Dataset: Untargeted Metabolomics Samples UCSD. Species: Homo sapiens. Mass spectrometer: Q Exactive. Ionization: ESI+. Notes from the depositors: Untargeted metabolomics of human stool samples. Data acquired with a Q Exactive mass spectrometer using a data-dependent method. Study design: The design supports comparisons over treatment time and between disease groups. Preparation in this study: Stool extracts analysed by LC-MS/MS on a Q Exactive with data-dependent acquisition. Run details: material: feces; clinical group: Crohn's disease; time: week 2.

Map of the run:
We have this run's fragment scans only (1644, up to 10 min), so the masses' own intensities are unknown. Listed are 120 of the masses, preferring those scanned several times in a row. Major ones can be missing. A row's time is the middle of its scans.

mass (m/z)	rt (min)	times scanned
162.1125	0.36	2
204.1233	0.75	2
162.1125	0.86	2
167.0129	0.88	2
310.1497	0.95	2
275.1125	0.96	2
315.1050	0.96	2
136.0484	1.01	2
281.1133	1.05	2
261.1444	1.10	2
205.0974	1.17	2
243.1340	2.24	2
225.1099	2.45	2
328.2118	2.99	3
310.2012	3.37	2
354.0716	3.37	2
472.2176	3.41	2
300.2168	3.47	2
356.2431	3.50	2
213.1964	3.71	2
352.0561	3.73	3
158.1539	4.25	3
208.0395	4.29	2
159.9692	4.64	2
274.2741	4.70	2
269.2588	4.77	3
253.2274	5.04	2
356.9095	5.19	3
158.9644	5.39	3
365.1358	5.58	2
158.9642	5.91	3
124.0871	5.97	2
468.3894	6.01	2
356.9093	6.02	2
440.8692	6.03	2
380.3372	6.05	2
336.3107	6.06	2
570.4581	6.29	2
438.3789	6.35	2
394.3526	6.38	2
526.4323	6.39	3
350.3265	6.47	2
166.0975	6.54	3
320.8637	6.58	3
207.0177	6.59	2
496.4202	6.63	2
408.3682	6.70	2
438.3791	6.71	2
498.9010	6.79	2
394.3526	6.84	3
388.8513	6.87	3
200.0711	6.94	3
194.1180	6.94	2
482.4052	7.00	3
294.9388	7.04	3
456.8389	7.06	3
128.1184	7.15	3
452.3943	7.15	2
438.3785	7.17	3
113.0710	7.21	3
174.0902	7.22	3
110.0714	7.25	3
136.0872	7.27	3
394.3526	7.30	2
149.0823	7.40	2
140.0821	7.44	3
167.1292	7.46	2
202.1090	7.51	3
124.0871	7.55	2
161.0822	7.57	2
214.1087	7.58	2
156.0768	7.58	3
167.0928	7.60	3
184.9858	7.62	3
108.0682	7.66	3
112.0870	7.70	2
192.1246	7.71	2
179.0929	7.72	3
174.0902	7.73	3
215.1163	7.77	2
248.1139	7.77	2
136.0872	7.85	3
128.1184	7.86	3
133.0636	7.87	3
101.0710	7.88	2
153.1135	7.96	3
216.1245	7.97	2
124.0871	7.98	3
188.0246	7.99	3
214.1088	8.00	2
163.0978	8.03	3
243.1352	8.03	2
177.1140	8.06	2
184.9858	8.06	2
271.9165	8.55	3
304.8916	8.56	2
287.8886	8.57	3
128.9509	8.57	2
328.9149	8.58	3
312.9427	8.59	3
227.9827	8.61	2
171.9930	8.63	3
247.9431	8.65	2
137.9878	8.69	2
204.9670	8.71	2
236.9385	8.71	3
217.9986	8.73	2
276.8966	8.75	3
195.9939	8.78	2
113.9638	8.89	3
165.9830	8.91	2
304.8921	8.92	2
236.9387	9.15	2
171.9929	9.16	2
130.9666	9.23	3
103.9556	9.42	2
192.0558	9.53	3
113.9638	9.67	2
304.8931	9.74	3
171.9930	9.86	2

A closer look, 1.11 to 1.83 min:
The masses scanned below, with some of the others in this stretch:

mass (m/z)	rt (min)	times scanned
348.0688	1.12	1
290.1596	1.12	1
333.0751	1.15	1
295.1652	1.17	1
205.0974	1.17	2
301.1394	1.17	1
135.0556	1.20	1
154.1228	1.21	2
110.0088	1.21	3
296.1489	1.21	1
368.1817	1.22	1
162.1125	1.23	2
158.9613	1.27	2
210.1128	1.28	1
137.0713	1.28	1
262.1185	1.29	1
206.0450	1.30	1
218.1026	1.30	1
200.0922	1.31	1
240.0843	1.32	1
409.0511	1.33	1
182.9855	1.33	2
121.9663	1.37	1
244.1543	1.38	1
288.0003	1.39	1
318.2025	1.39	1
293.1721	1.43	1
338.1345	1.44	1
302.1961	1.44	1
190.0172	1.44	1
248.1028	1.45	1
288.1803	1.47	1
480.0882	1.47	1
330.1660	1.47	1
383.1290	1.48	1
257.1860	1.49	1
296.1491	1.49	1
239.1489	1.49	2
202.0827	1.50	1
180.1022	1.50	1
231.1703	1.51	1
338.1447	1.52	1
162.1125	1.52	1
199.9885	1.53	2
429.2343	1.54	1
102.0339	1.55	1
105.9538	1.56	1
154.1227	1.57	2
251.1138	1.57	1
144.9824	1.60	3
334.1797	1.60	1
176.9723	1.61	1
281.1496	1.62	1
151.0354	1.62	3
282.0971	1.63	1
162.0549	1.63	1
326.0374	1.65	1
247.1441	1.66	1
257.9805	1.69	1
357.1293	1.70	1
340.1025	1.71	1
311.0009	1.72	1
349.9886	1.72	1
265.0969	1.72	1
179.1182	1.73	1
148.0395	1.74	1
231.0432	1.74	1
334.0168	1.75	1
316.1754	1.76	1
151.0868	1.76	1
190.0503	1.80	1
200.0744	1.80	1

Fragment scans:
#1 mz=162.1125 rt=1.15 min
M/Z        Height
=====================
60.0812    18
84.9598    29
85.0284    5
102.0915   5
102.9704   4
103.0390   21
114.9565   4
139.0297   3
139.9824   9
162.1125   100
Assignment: Ion formula C7H16NO3+; adduct and structure open. Class: Organonitrogen compounds.
Peak formulas, by exact mass: 60.0812 C3H10N+ (loss of C4H6O3); 85.0284 C4H5O2+; 102.0915 C5H12NO+ (loss of C2H4O2); 103.0390 C4H7O3+ (loss of C3H9N); 162.1125 precursor

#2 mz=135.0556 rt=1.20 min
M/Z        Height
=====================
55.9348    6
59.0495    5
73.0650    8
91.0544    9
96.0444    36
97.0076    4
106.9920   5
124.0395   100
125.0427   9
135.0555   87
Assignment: Tentative composition C7H7N2O+.

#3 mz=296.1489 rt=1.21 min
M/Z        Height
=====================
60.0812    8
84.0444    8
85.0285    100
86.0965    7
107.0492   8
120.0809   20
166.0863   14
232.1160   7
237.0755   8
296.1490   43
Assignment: C15H22NO5+; most likely C15H21NO5 as [M+H]+. No structure assigned.
Chance of each structure for C15H21NO5 [M+H]+: 4-hydroxyphenylacetoylcarnitine, C[N+](C)(C)CC(CC(=O)[O-])OC(=O)Cc1ccc(O)cc1 (25%); C[N+](C)(C)CC(CC(=O)[O-])OC(=O)Cc1cccc(O)c1 (in silico) (3%); something else (72%)
Peak formulas, by exact mass: 60.0812 C3H10N+; 84.0444 C4H6NO+; 85.0285 C4H5O2+; 86.0965 C5H12N+; 107.0492 C7H7O+ (loss of C8H15NO4); 120.0809 C8H10N+ (loss of C7H12O5); 166.0863 C9H12NO2+ (loss of C6H10O3); 237.0755 C12H13O5+ (loss of C3H9N); 296.1490 precursor

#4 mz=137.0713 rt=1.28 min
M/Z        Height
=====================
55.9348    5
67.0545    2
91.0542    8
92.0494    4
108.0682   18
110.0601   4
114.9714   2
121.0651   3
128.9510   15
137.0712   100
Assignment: Tentative composition C7H9N2O+.

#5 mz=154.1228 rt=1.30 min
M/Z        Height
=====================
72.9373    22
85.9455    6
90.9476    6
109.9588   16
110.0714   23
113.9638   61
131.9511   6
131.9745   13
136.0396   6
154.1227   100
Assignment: Reads as inorganic or metal-containing ion.

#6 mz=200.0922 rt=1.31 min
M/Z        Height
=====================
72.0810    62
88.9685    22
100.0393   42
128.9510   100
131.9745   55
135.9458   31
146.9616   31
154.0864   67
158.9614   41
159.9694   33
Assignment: Tentative composition C9H14NO4+. A better scan would help confirm this. Much of the strong signal is not assigned to this ion.

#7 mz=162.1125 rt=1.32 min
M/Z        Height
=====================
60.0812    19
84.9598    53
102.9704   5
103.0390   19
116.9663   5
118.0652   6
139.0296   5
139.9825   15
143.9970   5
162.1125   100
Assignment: Ion formula C7H16NO3+; adduct and structure open.

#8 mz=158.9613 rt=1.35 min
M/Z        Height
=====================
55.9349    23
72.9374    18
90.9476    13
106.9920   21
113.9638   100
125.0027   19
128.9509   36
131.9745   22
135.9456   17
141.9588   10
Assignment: Reads as salt cluster ion.

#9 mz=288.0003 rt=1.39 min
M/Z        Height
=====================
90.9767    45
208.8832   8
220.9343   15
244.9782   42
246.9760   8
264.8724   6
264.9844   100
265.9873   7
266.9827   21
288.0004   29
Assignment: Reads as inorganic or metal-containing ion.

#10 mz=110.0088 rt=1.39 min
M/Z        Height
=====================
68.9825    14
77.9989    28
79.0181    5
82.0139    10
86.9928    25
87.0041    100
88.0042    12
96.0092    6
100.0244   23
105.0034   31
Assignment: Likely magnesium adduct ion: MgC3H4NO2+.

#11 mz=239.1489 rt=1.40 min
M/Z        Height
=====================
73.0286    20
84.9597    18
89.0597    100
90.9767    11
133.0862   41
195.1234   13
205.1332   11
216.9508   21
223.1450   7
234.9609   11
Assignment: [M+H]+ of C10H22O6, probably pentaethylene glycol, OCCOCCOCCOCCOCCO. Class: Organooxygen compounds.
Chance of each structure for C10H22O6 [M+H]+: pentaethylene glycol, OCCOCCOCCOCCOCCO (71%); something else (29%)
Peak formulas, by exact mass: 73.0286 C3H5O2+; 89.0597 C4H9O2+ (loss of C6H14O4); 133.0862 C6H13O3+ (loss of C4H10O3); 195.1234 C8H19O5+ (loss of C2H4O)

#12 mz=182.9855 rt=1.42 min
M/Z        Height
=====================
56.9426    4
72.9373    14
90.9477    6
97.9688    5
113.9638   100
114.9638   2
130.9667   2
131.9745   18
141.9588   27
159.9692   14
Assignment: Reads as inorganic or metal-containing ion.

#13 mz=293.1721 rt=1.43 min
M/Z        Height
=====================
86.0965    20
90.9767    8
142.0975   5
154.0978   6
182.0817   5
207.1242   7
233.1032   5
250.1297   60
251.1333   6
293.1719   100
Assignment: Fragments with one fitting formula: 154.0978 C7H12N3O+, 142.0975 C6H12N3O+, 86.0965 C5H12N+. Candidate ion formulas, none certain: C13H21N6O2+, score 0.27. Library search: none.

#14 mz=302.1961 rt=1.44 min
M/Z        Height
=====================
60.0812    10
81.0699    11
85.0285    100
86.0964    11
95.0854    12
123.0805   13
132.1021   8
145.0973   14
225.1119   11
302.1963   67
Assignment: Fragments are those of a acylcarnitine. Mass fits CAR 8:1;O, C15H27NO5, as [M+H]+.
Peak formulas, by exact mass: 60.0812 C3H10N+; 81.0699 C6H9+; 85.0285 C4H5O2+; 86.0964 C5H12N+; 95.0854 C7H11+; 123.0805 C8H11O+ (loss of C7H17NO4); 132.1021 C6H14NO2+ (loss of C9H14O3); 225.1119 C12H17O4+; 302.1963 precursor

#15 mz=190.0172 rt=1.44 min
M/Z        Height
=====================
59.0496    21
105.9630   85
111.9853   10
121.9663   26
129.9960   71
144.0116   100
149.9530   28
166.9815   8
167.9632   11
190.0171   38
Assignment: C6H8NO4S+; most likely C6H7NO4S as [M+H]+. No structure assigned. A better scan would help confirm this.
Chance of each structure for C6H7NO4S [M+H]+: COC(=O)C1=NC(C(=O)O)CS1 (in silico) (11%); Lanthionine ketimine, O=C(O)C1=NC(C(=O)O)CSC1 (8%); O=C(O)CC1N=C(C(=O)O)CS1 (7%); something else (74%)
Peak formulas, by exact mass: 59.0496 C3H7O+ (loss of C3HNO3S); 111.9853 C4H2NOS+ (loss of C2H6O3); 129.9960 C4H4NO2S+ (loss of C2H4O2); 144.0116 C5H6NO2S+ (loss of CH2O2); 190.0171 precursor

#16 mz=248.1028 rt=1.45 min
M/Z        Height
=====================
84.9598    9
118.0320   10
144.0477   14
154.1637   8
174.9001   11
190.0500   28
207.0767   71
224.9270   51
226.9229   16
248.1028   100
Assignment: No formula scored well. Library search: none.

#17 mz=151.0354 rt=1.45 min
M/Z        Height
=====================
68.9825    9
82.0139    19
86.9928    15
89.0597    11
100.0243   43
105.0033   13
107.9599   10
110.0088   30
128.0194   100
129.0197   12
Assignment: Likely magnesium adduct ion: MgC5H7N2O2+.

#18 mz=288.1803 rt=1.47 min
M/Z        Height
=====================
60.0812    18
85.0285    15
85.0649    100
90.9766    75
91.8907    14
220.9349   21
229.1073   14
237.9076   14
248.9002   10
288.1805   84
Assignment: Tentative composition C14H26NO5+. This spectrum alone may not be enough to confirm it.
Peak formulas, by exact mass: 85.0285 C4H5O2+; 85.0649 C5H9O+; 229.1073 C11H17O5+ (loss of C3H9N); 288.1805 precursor

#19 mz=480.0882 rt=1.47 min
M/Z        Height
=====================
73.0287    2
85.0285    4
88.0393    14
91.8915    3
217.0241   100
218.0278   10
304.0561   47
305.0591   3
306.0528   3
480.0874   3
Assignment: Precursor loses C6H8O6 to 304.0561. Fragments with one fitting formula: 88.0393 C3H6NO2+. Candidate ion formulas, none certain: C19H18N3O12+, score 0.20. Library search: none.

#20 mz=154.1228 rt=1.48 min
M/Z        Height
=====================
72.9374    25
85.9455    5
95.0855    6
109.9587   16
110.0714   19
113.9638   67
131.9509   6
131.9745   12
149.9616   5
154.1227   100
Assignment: Reads as inorganic or metal-containing ion.

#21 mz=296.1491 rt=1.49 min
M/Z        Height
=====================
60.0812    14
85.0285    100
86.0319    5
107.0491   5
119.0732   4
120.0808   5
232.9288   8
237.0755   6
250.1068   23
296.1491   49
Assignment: Ion formula C15H22NO5+; adduct and structure open. Class: Fatty Acyls.
Chance of each structure for C15H21NO5 [M+H]+: 4-hydroxyphenylacetoylcarnitine, C[N+](C)(C)CC(CC(=O)[O-])OC(=O)Cc1ccc(O)cc1 (28%); C[N+](C)(C)CC(CC(=O)[O-])OC(=O)Cc1cccc(O)c1 (in silico) (3%); something else (69%)
Peak formulas, by exact mass: 60.0812 C3H10N+; 85.0285 C4H5O2+; 107.0491 C7H7O+ (loss of C8H15NO4); 120.0808 C8H10N+ (loss of C7H12O5); 237.0755 C12H13O5+ (loss of C3H9N); 250.1068 C13H16NO4+ (loss of C2H6O); 296.1491 precursor

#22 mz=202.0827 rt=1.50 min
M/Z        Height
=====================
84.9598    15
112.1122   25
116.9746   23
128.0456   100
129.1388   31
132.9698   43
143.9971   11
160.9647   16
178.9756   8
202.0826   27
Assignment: No formula scored well. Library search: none.

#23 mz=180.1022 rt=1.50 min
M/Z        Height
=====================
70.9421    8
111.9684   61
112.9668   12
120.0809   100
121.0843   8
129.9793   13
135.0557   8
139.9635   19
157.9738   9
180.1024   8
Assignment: Methyl l-phenylalaninate, COC(=O)C(N)Cc1ccccc1; C10H13NO2, [M+H]+. No standard was run. Much of the strong signal is not assigned to this ion.

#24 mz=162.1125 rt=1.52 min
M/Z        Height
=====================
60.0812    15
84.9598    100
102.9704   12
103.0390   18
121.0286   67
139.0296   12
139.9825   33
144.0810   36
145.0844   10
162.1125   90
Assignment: Tentative composition C7H16NO3+. Much of the strong signal is not assigned to this ion.

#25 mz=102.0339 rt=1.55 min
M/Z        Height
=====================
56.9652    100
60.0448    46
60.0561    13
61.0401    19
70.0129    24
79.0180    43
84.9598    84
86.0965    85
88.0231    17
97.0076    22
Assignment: No formula scored well. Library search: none.

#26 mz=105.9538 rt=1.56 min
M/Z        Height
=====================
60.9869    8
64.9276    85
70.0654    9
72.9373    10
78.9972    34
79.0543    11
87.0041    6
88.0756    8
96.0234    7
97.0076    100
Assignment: No formula scored well. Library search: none.

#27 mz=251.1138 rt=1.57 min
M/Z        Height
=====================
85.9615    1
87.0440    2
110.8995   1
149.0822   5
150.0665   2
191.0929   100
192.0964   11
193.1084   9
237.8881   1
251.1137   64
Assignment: Precursor loses C2H4O2 to 191.0929. Candidate ion formulas, none certain: C11H15N4O3+, score 0.88. If C11H15N4O3+: fragment formulas: 193.1084 C9H13N4O+, 191.0929 C9H11N4O+, 149.0822 C7H9N4+. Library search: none.

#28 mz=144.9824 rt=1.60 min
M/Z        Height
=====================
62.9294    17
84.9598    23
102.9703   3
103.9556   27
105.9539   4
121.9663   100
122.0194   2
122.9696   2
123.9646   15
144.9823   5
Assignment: Reads as inorganic or metal-containing ion.

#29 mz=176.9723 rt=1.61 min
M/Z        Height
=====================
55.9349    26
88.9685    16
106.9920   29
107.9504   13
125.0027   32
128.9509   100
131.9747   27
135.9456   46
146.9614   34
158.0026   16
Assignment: Reads as inorganic or metal-containing ion.

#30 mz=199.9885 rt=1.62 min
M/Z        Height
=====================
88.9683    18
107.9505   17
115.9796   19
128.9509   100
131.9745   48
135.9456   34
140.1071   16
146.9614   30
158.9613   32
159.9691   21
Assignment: Reads as inorganic or metal-containing ion.

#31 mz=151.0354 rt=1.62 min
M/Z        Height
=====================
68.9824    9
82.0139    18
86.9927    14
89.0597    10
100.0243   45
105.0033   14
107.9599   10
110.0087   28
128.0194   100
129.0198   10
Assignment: Likely magnesium adduct ion: MgC5H7N2O2+.

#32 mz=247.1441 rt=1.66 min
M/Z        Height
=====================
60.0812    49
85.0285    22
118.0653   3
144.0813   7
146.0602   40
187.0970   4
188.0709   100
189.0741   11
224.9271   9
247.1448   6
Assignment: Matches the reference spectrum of Hypaphorine. Formula C14H18N2O2, ion [M+H]+, structure C[N+](C)(C)C(Cc1c[nH]c2ccccc12)C(=O)[O-]. Belongs to Organic acids and derivatives / Carboxylic acids and derivatives.
Peak formulas, by exact mass: 60.0812 C3H10N+ protonated trimethylamine; 118.0653 C8H8N+ (loss of C6H11NO2); 144.0813 C10H10N+ (loss of C4H9NO2); 146.0602 C9H8NO+ (loss of C5H11NO); 188.0709 C11H10NO2+ (loss of C3H9N); 247.1448 precursor

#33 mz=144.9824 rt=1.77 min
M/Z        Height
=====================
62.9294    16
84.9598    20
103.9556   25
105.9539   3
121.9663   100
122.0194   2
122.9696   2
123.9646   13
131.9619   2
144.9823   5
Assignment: Reads as inorganic or metal-containing ion.

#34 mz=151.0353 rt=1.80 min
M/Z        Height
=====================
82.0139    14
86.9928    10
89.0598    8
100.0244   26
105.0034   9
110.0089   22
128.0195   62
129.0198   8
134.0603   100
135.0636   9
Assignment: Likely magnesium adduct ion: MgC5H7N2O2+. A better scan would help confirm this.

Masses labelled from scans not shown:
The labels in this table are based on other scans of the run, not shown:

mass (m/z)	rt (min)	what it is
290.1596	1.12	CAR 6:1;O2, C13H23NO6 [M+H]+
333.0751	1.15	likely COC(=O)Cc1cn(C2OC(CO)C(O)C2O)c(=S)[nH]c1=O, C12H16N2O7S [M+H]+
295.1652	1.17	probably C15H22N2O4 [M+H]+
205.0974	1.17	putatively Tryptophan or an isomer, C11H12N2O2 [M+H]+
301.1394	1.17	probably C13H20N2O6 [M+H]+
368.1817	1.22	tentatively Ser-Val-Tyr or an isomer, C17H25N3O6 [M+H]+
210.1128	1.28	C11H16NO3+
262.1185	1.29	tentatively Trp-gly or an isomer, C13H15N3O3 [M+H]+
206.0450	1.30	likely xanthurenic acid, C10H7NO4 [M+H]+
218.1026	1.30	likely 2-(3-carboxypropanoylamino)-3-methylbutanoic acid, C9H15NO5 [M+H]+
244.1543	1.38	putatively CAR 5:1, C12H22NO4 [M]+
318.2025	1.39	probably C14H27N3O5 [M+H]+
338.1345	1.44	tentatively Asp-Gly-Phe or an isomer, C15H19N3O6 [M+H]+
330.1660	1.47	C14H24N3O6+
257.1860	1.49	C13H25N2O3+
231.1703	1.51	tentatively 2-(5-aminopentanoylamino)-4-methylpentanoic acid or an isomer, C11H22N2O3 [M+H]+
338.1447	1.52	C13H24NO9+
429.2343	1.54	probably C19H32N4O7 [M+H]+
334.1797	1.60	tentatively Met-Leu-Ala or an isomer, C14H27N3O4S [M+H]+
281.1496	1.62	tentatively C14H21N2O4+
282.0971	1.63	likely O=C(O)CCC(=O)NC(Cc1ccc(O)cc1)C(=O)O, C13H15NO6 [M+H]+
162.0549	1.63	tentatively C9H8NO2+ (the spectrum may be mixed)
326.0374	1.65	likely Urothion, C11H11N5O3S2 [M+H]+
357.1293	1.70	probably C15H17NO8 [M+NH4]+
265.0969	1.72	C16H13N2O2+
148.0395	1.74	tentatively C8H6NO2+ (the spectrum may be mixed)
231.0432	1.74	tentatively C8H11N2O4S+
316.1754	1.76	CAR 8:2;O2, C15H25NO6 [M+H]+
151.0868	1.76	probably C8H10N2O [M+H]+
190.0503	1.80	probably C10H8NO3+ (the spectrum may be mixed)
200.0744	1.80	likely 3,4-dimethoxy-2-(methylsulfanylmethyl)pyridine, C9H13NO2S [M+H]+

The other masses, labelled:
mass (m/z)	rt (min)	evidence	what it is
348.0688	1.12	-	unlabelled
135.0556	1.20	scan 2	tentatively C7H7N2O+
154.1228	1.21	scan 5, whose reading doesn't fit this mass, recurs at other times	unlabelled (perhaps background, or a peak's tail)
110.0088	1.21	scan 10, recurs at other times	probably a magnesium adduct ion (perhaps background, or a peak's tail)
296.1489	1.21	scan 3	probably C15H21NO5 [M+H]+
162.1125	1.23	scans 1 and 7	C7H16NO3+
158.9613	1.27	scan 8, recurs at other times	probably a salt cluster ion (perhaps background, or a peak's tail)
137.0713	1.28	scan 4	tentatively C7H9N2O+
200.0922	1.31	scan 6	tentatively C9H14NO4+ (the spectrum may be mixed)
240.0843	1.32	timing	probably [M+Na]+ of the molecule that gives 218.1026 (C9H15NO5)
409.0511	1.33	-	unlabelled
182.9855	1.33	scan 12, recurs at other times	probably an inorganic or metal-containing ion (perhaps background, or a peak's tail)
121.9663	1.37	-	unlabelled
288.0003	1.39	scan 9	probably an inorganic or metal-containing ion
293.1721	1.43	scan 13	unlabelled
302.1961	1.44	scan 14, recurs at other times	CAR 8:1;O, C15H27NO5 [M+H]+ (perhaps background, or a peak's tail)
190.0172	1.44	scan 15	probably C6H7NO4S [M+H]+
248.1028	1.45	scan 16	unlabelled
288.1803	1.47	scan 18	tentatively C14H26NO5+
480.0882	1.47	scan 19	unlabelled
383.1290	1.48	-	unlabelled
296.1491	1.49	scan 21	C15H22NO5+
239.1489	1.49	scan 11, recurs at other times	likely pentaethylene glycol, C10H22O6 [M+H]+, usually a lab contaminant (perhaps background, or a peak's tail)
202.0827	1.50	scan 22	unlabelled
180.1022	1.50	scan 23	likely Methyl l-phenylalaninate, C10H13NO2 [M+H]+ (the spectrum may be mixed)
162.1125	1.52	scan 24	tentatively C7H16NO3+ (the spectrum may be mixed)
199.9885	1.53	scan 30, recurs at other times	probably an inorganic or metal-containing ion (perhaps background, or a peak's tail)
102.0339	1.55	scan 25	unlabelled
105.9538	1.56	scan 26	unlabelled
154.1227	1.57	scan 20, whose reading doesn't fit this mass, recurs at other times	unlabelled (perhaps background, or a peak's tail)
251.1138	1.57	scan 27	unlabelled
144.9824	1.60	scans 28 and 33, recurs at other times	probably an inorganic or metal-containing ion (perhaps background, or a peak's tail)
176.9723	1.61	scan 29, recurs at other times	probably an inorganic or metal-containing ion (perhaps background, or a peak's tail)
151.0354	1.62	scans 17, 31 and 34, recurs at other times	probably a magnesium adduct ion (perhaps background, or a peak's tail)
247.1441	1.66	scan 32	putatively Hypaphorine, C14H18N2O2 [M+H]+
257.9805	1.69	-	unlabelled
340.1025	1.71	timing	probably [M+H]+ of the molecule that gives 357.1293 (C15H17NO8)
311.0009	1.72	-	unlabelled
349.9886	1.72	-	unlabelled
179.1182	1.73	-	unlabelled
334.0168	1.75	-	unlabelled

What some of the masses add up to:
- At 1.30 min, 2 masses probably come from one molecule, likely 2-(3-carboxypropanoylamino)-3-methylbutanoic acid (C9H15NO5): 218.1026 [M+H]+ and 240.0843 [M+Na]+.
- At 1.70 min, 2 masses probably come from one molecule, C15H17NO8: 357.1293 [M+NH4]+ and 340.1025 [M+H]+.